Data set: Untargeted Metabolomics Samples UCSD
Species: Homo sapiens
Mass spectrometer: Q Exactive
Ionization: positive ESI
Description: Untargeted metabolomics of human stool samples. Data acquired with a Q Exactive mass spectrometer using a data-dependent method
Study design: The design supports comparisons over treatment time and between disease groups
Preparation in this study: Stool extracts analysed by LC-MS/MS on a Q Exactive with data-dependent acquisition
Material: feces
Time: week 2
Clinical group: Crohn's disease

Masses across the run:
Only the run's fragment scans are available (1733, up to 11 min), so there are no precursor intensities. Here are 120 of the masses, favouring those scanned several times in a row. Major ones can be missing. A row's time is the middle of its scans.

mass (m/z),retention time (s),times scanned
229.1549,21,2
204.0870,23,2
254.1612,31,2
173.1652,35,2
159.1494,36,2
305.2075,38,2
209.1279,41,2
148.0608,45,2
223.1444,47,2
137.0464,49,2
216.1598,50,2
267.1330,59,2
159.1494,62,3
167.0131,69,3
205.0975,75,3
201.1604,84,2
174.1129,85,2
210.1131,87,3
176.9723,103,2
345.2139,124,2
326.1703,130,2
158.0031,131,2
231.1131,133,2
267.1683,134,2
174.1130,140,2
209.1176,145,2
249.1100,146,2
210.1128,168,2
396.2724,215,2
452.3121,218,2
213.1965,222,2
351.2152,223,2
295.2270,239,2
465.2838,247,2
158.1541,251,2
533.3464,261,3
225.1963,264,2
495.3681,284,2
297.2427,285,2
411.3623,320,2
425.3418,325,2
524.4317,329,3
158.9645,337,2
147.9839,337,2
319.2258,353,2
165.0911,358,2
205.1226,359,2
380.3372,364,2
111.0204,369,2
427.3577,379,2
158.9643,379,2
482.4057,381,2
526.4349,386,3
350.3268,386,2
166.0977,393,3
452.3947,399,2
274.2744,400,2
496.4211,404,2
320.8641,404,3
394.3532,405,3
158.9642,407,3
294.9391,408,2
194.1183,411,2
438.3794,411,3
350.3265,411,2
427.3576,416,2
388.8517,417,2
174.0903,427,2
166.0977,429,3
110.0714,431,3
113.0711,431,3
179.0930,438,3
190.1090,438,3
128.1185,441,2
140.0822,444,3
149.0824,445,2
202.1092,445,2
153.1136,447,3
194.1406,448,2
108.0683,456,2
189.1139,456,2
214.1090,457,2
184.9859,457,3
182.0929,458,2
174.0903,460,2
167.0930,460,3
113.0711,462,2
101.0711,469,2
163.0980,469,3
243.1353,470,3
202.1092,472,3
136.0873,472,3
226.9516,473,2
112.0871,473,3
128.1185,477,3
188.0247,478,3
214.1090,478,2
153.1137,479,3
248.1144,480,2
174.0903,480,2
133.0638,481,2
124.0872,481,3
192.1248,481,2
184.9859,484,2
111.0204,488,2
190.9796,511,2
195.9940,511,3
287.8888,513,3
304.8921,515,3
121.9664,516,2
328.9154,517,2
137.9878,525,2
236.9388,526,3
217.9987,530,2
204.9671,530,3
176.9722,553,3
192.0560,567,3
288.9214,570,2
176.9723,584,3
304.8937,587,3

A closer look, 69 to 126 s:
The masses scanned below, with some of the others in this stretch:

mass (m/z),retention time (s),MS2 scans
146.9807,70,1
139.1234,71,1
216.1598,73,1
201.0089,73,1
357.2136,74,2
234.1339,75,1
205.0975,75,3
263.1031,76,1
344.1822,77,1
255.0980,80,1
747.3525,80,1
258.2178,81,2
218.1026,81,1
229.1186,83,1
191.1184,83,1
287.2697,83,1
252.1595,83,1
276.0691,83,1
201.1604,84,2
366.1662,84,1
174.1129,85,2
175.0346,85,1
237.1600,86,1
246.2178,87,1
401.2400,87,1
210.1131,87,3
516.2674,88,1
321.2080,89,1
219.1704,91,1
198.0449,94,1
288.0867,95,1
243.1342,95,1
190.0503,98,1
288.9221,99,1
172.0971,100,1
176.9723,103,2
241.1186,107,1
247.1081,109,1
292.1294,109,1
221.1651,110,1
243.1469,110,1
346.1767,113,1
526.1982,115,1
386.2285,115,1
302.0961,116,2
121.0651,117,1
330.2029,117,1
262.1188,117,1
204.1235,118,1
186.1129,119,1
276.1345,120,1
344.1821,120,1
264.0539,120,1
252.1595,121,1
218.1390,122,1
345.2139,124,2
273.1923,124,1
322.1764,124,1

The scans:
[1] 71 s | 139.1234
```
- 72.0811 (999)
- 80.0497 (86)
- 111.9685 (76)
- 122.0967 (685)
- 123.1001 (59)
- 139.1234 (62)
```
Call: C8H15N2+; most likely C8H14N2 as [M+H]+. No structure assigned. (p = 0.91).
Chance of each structure for C8H14N2 [M+H]+: 4-pyrrol-1-ylbutan-1-amine, NCCCCn1cccc1 41% | not listed 59%
Peak assignments: m/z 72.0811 C4H10N+ (C4H5N lost) | m/z 80.0497 C5H6N+ (C3H9N lost) | m/z 122.0967 C8H12N+ (NH3 lost) | m/z 139.1234 C8H15N2+ (precursor)

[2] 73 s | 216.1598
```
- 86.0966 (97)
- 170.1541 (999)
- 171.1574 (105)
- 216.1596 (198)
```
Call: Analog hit: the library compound | CCC(C)C(NCC(C)O)C(=O)O | [M+H]+ | delta +26.0157 | +C2H2. 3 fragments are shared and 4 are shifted. Formula C11H21NO3, [M+H]+. Reads as C2H2 more (two carbons and a double bond). Treat the relationship as a lead only.
Peak assignments: m/z 86.0966 C5H12N+ | m/z 170.1541 C10H20NO+ (CH2O2 lost) | m/z 216.1596 C11H22NO3+ (precursor)

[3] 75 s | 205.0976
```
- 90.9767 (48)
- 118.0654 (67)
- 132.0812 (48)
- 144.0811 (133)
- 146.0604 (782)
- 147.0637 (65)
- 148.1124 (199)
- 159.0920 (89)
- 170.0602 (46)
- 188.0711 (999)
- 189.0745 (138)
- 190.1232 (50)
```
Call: [M+H]+ of Tryptophan (C11H12N2O2); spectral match. NC(Cc1c[nH]c2ccccc12)C(=O)O Alternative with the same formula: O=C(O)CNCc1c[nH]c2ccccc12.
Peak assignments: m/z 118.0654 C8H8N+ (C3H5NO2 lost) | m/z 132.0812 C9H10N+ (C2H3NO2 lost) | m/z 144.0811 C10H10N+ (CH3NO2 lost) | m/z 146.0604 C9H8NO+ (C2H5NO lost) | m/z 159.0920 C10H11N2+ (CH2O2 lost) | m/z 170.0602 C11H8NO+ (H2O + NH3 lost) | m/z 188.0711 C11H10NO2+ (NH3 lost)

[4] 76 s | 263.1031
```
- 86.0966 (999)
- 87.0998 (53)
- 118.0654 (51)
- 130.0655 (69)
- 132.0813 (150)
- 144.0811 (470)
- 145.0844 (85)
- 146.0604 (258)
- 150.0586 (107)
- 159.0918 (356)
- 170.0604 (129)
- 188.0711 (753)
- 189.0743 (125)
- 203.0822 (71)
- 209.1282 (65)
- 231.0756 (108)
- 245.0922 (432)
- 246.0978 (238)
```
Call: Tentative composition C13H15N2O4+. This scan alone may not settle the call. (p = 0.72).
Peak assignments: m/z 118.0654 C8H8N+ | m/z 130.0655 C9H8N+ | m/z 132.0813 C9H10N+ | m/z 144.0811 C10H10N+ | m/z 146.0604 C9H8NO+ | m/z 159.0918 C10H11N2+ | m/z 170.0604 C11H8NO+ (C2H7NO3 lost) | m/z 188.0711 C11H10NO2+ (C2H5NO2 lost) | m/z 203.0822 C11H11N2O2+ (C2H4O2 lost) | m/z 245.0922 C13H13N2O3+ (H2O lost)

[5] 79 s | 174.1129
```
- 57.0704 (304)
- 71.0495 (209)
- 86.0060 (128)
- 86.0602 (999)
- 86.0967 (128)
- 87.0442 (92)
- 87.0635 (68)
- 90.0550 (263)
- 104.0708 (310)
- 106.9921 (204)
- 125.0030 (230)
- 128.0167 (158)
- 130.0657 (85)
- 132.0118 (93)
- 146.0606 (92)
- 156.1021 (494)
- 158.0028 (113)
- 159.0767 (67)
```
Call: C8H16NO3+; most likely C8H15NO3 as [M+H]+. No structure assigned. (p = 0.95).
Peak assignments: m/z 57.0704 C4H9+ | m/z 71.0495 C4H7O+ | m/z 86.0602 C4H8NO+ (C4H8O2 lost) | m/z 86.0967 C5H12N+ (C3H4O3 lost) | m/z 87.0442 C4H7O2+ (C4H9NO lost) | m/z 90.0550 C3H8NO2+ (C5H8O lost) | m/z 104.0708 C4H10NO2+ (C4H6O lost) | m/z 156.1021 C8H14NO2+ (H2O lost)

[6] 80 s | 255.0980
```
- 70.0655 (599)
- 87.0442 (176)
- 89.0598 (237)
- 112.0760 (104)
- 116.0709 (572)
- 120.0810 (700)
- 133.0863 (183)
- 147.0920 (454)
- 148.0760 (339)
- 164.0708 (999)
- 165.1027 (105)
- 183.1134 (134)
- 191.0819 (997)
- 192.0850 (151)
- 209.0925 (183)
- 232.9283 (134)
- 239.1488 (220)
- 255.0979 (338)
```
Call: The ion is C11H15N2O5+. (p = 0.99).
Peak assignments: m/z 70.0655 C4H8N+ | m/z 87.0442 C4H7O2+ | m/z 89.0598 C4H9O2+ | m/z 112.0760 C6H10NO+ | m/z 116.0709 C5H10NO2+ | m/z 120.0810 C8H10N+ | m/z 147.0920 C9H11N2+ | m/z 148.0760 C9H10NO+ | m/z 164.0708 C9H10NO2+ (C2H5NO3 lost) | m/z 165.1027 C9H13N2O+ (C2H2O4 lost) | m/z 183.1134 C9H15N2O2+ (C2O3 lost) | m/z 191.0819 C10H11N2O2+ (CH2O2 + H2O lost) | m/z 209.0925 C10H13N2O3+ (CH2O2 lost) | m/z 255.0979 C11H15N2O5+ (precursor)

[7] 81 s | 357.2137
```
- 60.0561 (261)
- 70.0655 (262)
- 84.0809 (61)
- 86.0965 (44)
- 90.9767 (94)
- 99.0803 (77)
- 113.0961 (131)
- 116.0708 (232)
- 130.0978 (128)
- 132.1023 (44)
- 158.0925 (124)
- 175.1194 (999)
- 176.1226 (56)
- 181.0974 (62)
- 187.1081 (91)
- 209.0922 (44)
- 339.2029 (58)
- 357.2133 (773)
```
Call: C16H29N4O5+; most likely C16H28N4O5 as [M+H]+. No structure assigned. (p = 0.98). Likely class: Carboxylic acids and derivatives.
Peak assignments: m/z 70.0655 C4H8N+ | m/z 84.0809 C5H10N+ | m/z 86.0965 C5H12N+ | m/z 99.0803 C6H11O+ | m/z 113.0961 C7H13O+ | m/z 116.0708 C5H10NO2+ | m/z 130.0978 C5H12N3O+ | m/z 132.1023 C6H14NO2+ | m/z 158.0925 C6H12N3O2+ | m/z 175.1194 C6H15N4O2+ | m/z 181.0974 C9H13N2O2+ | m/z 187.1081 C8H15N2O3+ | m/z 209.0922 C10H13N2O3+ | m/z 339.2029 C16H27N4O4+ (H2O lost) | m/z 357.2133 C16H29N4O5+ (precursor)

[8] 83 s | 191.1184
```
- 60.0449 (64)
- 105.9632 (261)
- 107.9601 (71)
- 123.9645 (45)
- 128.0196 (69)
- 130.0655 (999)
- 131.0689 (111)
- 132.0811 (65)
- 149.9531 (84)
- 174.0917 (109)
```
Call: The ion is C11H15N2O+. This ion alone may not settle the call. (p = 0.93).
Peak assignments: m/z 60.0449 C2H6NO+ | m/z 130.0655 C9H8N+ (C2H7NO lost) | m/z 132.0811 C9H10N+ (C2H5NO lost) | m/z 174.0917 C11H12NO+ (NH3 lost)

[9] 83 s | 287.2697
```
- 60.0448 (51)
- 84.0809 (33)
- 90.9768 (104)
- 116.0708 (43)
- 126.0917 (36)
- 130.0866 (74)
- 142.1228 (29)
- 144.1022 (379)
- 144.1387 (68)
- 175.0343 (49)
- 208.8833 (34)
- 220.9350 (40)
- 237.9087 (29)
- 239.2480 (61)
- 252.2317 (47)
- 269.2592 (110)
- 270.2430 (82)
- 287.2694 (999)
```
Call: The ion is C16H35N2O2+. (p = 0.98).
Peak assignments: m/z 60.0448 C2H6NO+ | m/z 84.0809 C5H10N+ | m/z 116.0708 C5H10NO2+ | m/z 126.0917 C7H12NO+ | m/z 130.0866 C6H12NO2+ | m/z 142.1228 C8H16NO+ | m/z 144.1022 C7H14NO2+ | m/z 144.1387 C8H18NO+ | m/z 239.2480 C15H31N2+ (CH4O2 lost) | m/z 252.2317 C16H30NO+ (H2O + NH3 lost) | m/z 269.2592 C16H33N2O+ (H2O lost) | m/z 270.2430 C16H32NO2+ (NH3 lost) | m/z 287.2694 C16H35N2O2+ (precursor)

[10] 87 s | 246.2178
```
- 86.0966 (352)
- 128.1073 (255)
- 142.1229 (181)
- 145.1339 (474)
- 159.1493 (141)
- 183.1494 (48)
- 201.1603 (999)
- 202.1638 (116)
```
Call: The ion is C12H28N3O2+. (p = 1.00).
Peak assignments: m/z 86.0966 C5H12N+ | m/z 128.1073 C7H14NO+ | m/z 142.1229 C8H16NO+ | m/z 145.1339 C7H17N2O+ | m/z 159.1493 C8H19N2O+ (C4H9NO lost) | m/z 183.1494 C10H19N2O+ | m/z 201.1603 C10H21N2O2+ (C2H7N lost)

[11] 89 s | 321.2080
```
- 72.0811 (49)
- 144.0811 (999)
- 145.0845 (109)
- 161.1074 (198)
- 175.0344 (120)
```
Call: The ion is C20H25N4+. (p = 1.00).
Peak assignments: m/z 72.0811 C4H10N+ | m/z 144.0811 C10H10N+ | m/z 161.1074 C10H13N2+

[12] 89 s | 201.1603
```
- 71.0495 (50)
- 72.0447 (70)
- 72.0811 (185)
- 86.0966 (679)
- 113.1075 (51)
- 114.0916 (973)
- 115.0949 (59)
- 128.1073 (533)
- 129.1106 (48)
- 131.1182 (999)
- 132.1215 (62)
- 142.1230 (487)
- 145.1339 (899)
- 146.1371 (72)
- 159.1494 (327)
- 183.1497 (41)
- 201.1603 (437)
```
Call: The ion is C10H21N2O2+. (p = 0.99).
Peak assignments: m/z 71.0495 C4H7O+ | m/z 72.0447 C3H6NO+ | m/z 72.0811 C4H10N+ | m/z 86.0966 C5H12N+ | m/z 113.1075 C6H13N2+ (C4H8O2 lost) | m/z 114.0916 C6H12NO+ (C4H9NO lost) | m/z 128.1073 C7H14NO+ (C3H7NO lost) | m/z 131.1182 C6H15N2O+ (C4H6O lost) | m/z 142.1230 C8H16NO+ (C2H5NO lost) | m/z 145.1339 C7H17N2O+ (C3H4O lost) | m/z 159.1494 C8H19N2O+ (C2H2O lost) | m/z 183.1497 C10H19N2O+ (H2O lost) | m/z 201.1603 C10H21N2O2+ (precursor)

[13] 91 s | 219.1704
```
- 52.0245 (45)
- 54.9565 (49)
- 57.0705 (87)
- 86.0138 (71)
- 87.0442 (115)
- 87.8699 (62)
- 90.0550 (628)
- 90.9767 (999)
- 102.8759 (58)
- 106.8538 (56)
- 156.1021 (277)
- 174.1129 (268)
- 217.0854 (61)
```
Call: The ion is C10H23N2O3+. This ion alone may not settle the call. (p = 0.90).
Peak assignments: m/z 57.0705 C4H9+ | m/z 87.0442 C4H7O2+ | m/z 90.0550 C3H8NO2+ | m/z 156.1021 C8H14NO2+ | m/z 174.1129 C8H16NO3+ (C2H7N lost)

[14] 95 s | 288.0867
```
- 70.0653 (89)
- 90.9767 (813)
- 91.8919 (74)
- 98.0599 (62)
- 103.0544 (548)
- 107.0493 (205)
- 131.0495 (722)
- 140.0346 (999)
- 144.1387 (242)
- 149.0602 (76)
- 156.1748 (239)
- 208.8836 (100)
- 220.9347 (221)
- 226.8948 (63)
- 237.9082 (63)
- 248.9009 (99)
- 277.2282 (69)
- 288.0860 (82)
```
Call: C15H14NO5+; most likely C15H13NO5 as [M+H]+. No structure assigned. (p = 0.89).
Chance of each structure for C15H13NO5 [M+H]+: O=C(OC(Cc1ccccc1)C(=O)O)c1cccnc1O (in silico) 17% | O=C(O)c1ccc(=O)n(C(Cc2ccccc2)C(=O)O)c1 5% | not listed 78%
Peak assignments: m/z 70.0653 C4H8N+ | m/z 98.0599 C5H8NO+ | m/z 103.0544 C8H7+ | m/z 107.0493 C7H7O+ | m/z 131.0495 C9H7O+ | m/z 140.0346 C6H6NO3+ | m/z 149.0602 C9H9O2+ | m/z 288.0860 C15H14NO5+ (precursor)

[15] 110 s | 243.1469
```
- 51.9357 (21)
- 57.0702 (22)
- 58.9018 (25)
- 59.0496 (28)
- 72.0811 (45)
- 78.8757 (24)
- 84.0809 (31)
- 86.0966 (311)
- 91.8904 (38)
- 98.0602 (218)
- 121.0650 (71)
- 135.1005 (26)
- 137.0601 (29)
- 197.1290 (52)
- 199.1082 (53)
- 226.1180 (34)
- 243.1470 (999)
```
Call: C13H20N2NaO+; most likely C13H20N2O as [M+Na]+. No structure assigned. (p = 0.92). Likely class: Benzene and substituted derivatives. This ion alone may not settle the call.
Peak assignments: m/z 57.0702 C4H9+ | m/z 59.0496 C3H7O+ | m/z 72.0811 C4H10N+ | m/z 84.0809 C5H10N+ | m/z 86.0966 C5H12N+ | m/z 98.0602 C5H8NO+ | m/z 121.0650 C8H9O+ | m/z 243.1470 C13H20N2NaO+ (precursor)

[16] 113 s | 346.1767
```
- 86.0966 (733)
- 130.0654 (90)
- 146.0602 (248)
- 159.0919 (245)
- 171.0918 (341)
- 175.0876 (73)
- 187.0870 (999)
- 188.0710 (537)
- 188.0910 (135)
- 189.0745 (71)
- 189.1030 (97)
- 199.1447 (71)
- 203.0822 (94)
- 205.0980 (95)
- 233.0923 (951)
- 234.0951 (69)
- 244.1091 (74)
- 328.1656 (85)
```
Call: C18H24N3O4+; most likely C18H23N3O4 as [M+H]+. No structure assigned. (p = 0.87). Likely class: Carboxylic acids and derivatives.
Peak assignments: m/z 86.0966 C5H12N+ | m/z 130.0654 C9H8N+ | m/z 146.0602 C9H8NO+ | m/z 159.0919 C10H11N2+ | m/z 171.0918 C11H11N2+ | m/z 175.0876 C10H11N2O+ | m/z 187.0870 C11H11N2O+ | m/z 188.0710 C11H10NO2+ | m/z 189.1030 C11H13N2O+ | m/z 199.1447 C10H19N2O2+ | m/z 203.0822 C11H11N2O2+ | m/z 205.0980 C11H13N2O2+ | m/z 233.0923 C12H13N2O3+ | m/z 244.1091 C13H14N3O2+ | m/z 328.1656 C18H22N3O3+ (H2O lost)

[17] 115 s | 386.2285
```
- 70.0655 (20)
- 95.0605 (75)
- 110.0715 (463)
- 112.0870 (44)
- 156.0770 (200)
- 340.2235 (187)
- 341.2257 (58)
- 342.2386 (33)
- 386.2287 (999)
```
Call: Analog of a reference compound (CCC(C)C(C)NC(Cc1cnc[nH]1)C(=O)O); mass difference +146.0579, +C6H10O4. 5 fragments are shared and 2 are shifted. So [M+H]+ of C18H31N3O6. The scaffold is a hypothesis.
Peak assignments: m/z 95.0605 C5H7N2+ | m/z 110.0715 C5H8N3+ | m/z 112.0870 C5H10N3+ | m/z 156.0770 C6H10N3O2+ | m/z 340.2235 C17H30N3O4+ (CH2O2 lost) | m/z 342.2386 C17H32N3O4+ (CO2 lost) | m/z 386.2287 C18H32N3O6+ (precursor)

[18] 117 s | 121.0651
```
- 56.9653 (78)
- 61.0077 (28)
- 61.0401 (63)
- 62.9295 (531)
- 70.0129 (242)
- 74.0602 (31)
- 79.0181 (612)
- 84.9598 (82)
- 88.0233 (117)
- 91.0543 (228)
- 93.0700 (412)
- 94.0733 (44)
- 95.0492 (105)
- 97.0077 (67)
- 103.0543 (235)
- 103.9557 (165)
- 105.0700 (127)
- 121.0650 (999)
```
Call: The ion is C8H9O+. (p = 0.99).
Peak assignments: m/z 79.0181 C5H3O+ (C3H6 lost) | m/z 91.0543 C7H7+ (CH2O lost) | m/z 93.0700 C7H9+ (CO lost) | m/z 95.0492 C6H7O+ (C2H2 lost) | m/z 103.0543 C8H7+ (H2O lost) | m/z 121.0650 C8H9O+ (precursor)

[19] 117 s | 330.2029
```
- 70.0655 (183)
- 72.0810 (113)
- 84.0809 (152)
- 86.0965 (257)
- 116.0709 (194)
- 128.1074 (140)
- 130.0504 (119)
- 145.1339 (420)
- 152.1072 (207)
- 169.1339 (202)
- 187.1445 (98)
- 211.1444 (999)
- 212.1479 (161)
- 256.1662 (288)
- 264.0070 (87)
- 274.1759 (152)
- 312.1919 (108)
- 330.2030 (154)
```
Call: Tentative composition C15H28N3O5+. (p = 0.89).
Chance of each structure for C15H27N3O5 [M+H]+: Ile-Thr-Pro, CCC(C)C(N)C(=O)NC(C(=O)N1CCCC1C(=O)O)C(C)O 12% | Leu-Thr-Pro, CC(C)CC(N)C(=O)NC(C(=O)N1CCCC1C(=O)O)C(C)O 8% | Leu-Pro-Thr, CC(C)CC(N)C(=O)N1CCCC1C(=O)NC(C(=O)O)C(C)O 5% | not listed 75%
Peak assignments: m/z 70.0655 C4H8N+ | m/z 72.0810 C4H10N+ | m/z 84.0809 C5H10N+ | m/z 86.0965 C5H12N+ | m/z 116.0709 C5H10NO2+ | m/z 128.1074 C7H14NO+ | m/z 130.0504 C5H8NO3+ | m/z 145.1339 C7H17N2O+ | m/z 152.1072 C9H14NO+ | m/z 169.1339 C9H17N2O+ | m/z 187.1445 C9H19N2O2+ | m/z 211.1444 C11H19N2O2+ | m/z 256.1662 C12H22N3O3+ (C3H6O2 lost) | m/z 274.1759 C12H24N3O4+ (C3H4O lost) | m/z 312.1919 C15H26N3O4+ (H2O lost) | m/z 330.2030 C15H28N3O5+ (precursor)

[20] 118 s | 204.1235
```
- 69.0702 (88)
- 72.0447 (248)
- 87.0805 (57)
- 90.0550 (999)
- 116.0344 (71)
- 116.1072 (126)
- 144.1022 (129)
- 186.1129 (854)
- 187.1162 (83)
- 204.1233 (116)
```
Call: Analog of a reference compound (CCCCC(=O)NCCC(=O)O); mass difference +30.0106, +CH2O. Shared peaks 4, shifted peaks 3. That gives C9H17NO4 ([M+H]+). Treat the relationship as a lead only.
Peak assignments: m/z 72.0447 C3H6NO+ | m/z 87.0805 C5H11O+ | m/z 90.0550 C3H8NO2+ | m/z 144.1022 C7H14NO2+ (C2H4O2 lost) | m/z 186.1129 C9H16NO3+ (H2O lost) | m/z 204.1233 C9H18NO4+ (precursor)

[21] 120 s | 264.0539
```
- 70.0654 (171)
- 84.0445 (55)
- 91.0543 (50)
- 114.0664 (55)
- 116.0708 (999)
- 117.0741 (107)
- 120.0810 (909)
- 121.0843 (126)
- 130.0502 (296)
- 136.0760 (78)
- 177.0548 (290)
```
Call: Tentative formulas, best first: C9H14NO6S+ 0.63. If right, neutral C9H13NO6S, [M+H]+. Assuming C9H14NO6S+: fragments: 136.0760 C8H10NO+, 130.0502 C5H8NO3+, 120.0810 C8H10N+, 116.0708 C5H10NO2+, 91.0543 C7H7+, 84.0445 C4H6NO+, 70.0654 C4H8N+.

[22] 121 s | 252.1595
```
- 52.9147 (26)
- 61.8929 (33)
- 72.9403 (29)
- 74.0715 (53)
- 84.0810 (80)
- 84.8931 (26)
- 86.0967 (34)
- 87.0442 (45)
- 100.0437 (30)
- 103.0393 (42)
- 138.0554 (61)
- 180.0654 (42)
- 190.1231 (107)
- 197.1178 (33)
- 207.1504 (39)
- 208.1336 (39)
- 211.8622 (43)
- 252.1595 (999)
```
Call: Tentative composition C14H22NO3+. (p = 0.63).
Peak assignments: m/z 84.0810 C5H10N+ | m/z 86.0967 C5H12N+ | m/z 87.0442 C4H7O2+ | m/z 103.0393 C4H7O3+ | m/z 138.0554 C7H8NO2+ | m/z 180.0654 C9H10NO3+ (C5H12 lost) | m/z 190.1231 C12H16NO+ (C2H6O2 lost) | m/z 197.1178 C11H17O3+ (C3H5N lost) | m/z 208.1336 C12H18NO2+ (C2H4O lost) | m/z 252.1595 C14H22NO3+ (precursor)

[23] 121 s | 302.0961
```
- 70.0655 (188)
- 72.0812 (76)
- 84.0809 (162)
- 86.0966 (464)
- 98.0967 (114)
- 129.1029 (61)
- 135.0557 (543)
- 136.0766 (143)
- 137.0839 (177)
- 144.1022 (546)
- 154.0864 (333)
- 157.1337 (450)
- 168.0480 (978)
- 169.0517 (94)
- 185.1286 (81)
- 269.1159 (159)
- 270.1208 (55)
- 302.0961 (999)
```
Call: C15H16N3O2S+; most likely C15H15N3O2S as [M+H]+. No structure assigned. (p = 0.91).
Chance of each structure for C15H15N3O2S [M+H]+: Cc1c[nH]c(CSc2nc3ccc(O)cc3[nH]2)c(C)c1=O 19% | COc1ccnc(CSc2nc3c(O)cccc3[nH]2)c1C (in silico) 4% | COc1ccnc(CSc2nc3ccc(O)cc3[nH]2)c1C (in silico) 3% | not listed 74%
Peak assignments: m/z 70.0655 C4H8N+ | m/z 72.0812 C4H10N+ | m/z 84.0809 C5H10N+ | m/z 135.0557 C7H7N2O+ | m/z 136.0766 C8H10NO+ | m/z 137.0839 C8H11NO+• | m/z 154.0864 C8H12NO2+ | m/z 168.0480 C8H10NOS+ | m/z 269.1159 C15H15N3O2+• | m/z 302.0961 C15H16N3O2S+ (precursor)

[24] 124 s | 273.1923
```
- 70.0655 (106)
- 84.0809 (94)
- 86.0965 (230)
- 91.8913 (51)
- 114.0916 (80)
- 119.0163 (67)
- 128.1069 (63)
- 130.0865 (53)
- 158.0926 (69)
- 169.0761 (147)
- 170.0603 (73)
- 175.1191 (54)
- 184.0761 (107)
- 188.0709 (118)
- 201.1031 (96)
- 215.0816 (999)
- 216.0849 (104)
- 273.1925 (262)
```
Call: The ion is C12H25N4O3+. This scan alone may not settle the call. Much of the strong signal is not assigned to this ion.

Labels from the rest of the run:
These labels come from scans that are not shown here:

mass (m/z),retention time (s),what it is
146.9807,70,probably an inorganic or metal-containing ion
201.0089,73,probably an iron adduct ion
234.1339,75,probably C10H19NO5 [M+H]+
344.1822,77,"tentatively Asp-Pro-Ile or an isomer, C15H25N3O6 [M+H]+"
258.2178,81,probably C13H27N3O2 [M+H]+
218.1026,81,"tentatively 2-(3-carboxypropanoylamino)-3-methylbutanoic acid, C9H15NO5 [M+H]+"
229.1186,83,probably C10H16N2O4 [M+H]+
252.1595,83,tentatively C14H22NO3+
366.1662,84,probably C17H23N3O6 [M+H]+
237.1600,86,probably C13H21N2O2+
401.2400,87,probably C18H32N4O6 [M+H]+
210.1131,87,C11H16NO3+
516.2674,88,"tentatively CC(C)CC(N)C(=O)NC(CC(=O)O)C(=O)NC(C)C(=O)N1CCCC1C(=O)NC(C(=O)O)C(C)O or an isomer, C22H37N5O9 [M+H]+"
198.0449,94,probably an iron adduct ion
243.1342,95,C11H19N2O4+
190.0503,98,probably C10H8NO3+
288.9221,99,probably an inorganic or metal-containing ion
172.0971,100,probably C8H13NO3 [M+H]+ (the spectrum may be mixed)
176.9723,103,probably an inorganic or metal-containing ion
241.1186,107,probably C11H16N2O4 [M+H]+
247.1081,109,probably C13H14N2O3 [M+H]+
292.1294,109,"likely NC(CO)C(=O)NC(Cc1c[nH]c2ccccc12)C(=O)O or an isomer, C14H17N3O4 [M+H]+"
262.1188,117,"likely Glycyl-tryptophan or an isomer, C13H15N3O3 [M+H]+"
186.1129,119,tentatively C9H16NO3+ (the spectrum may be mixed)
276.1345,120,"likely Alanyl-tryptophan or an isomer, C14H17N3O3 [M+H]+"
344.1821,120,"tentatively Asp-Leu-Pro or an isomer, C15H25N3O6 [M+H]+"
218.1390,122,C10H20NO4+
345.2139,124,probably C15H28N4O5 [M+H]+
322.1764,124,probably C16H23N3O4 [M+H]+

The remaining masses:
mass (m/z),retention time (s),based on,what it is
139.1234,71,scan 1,probably C8H14N2 [M+H]+
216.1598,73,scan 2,probably C11H21NO3 [M+H]+
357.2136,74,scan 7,probably C16H28N4O5 [M+H]+
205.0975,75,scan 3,"putatively Tryptophan or an isomer, C11H12N2O2 [M+H]+"
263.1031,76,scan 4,tentatively C13H15N2O4+
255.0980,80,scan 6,C11H15N2O5+
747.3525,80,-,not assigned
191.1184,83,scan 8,probably C11H15N2O+
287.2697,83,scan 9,C16H35N2O2+
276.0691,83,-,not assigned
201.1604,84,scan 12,C10H21N2O2+
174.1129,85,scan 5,probably C8H15NO3 [M+H]+
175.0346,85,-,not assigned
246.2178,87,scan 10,C12H28N3O2+
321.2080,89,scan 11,C20H25N4+
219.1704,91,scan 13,probably C10H23N2O3+
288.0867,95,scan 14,probably C15H13NO5 [M+H]+
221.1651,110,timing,probably [M+H]+ of the molecule that gives 243.1469 (C13H20N2O)
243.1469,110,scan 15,probably C13H20N2O [M+Na]+
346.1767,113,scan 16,probably C18H23N3O4 [M+H]+
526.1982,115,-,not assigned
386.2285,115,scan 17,probably C18H31N3O6 [M+H]+
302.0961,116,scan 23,probably C15H15N3O2S [M+H]+
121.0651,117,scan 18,C8H9O+
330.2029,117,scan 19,tentatively C15H28N3O5+
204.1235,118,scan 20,probably C9H17NO4 [M+H]+
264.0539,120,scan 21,not assigned
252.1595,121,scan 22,tentatively C14H22NO3+
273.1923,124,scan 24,probably C12H25N4O3+ (the spectrum may be mixed)

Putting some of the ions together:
- At 110 s, 2 masses probably come from one molecule, C13H20N2O: 243.1469 [M+Na]+ and 221.1651 [M+H]+.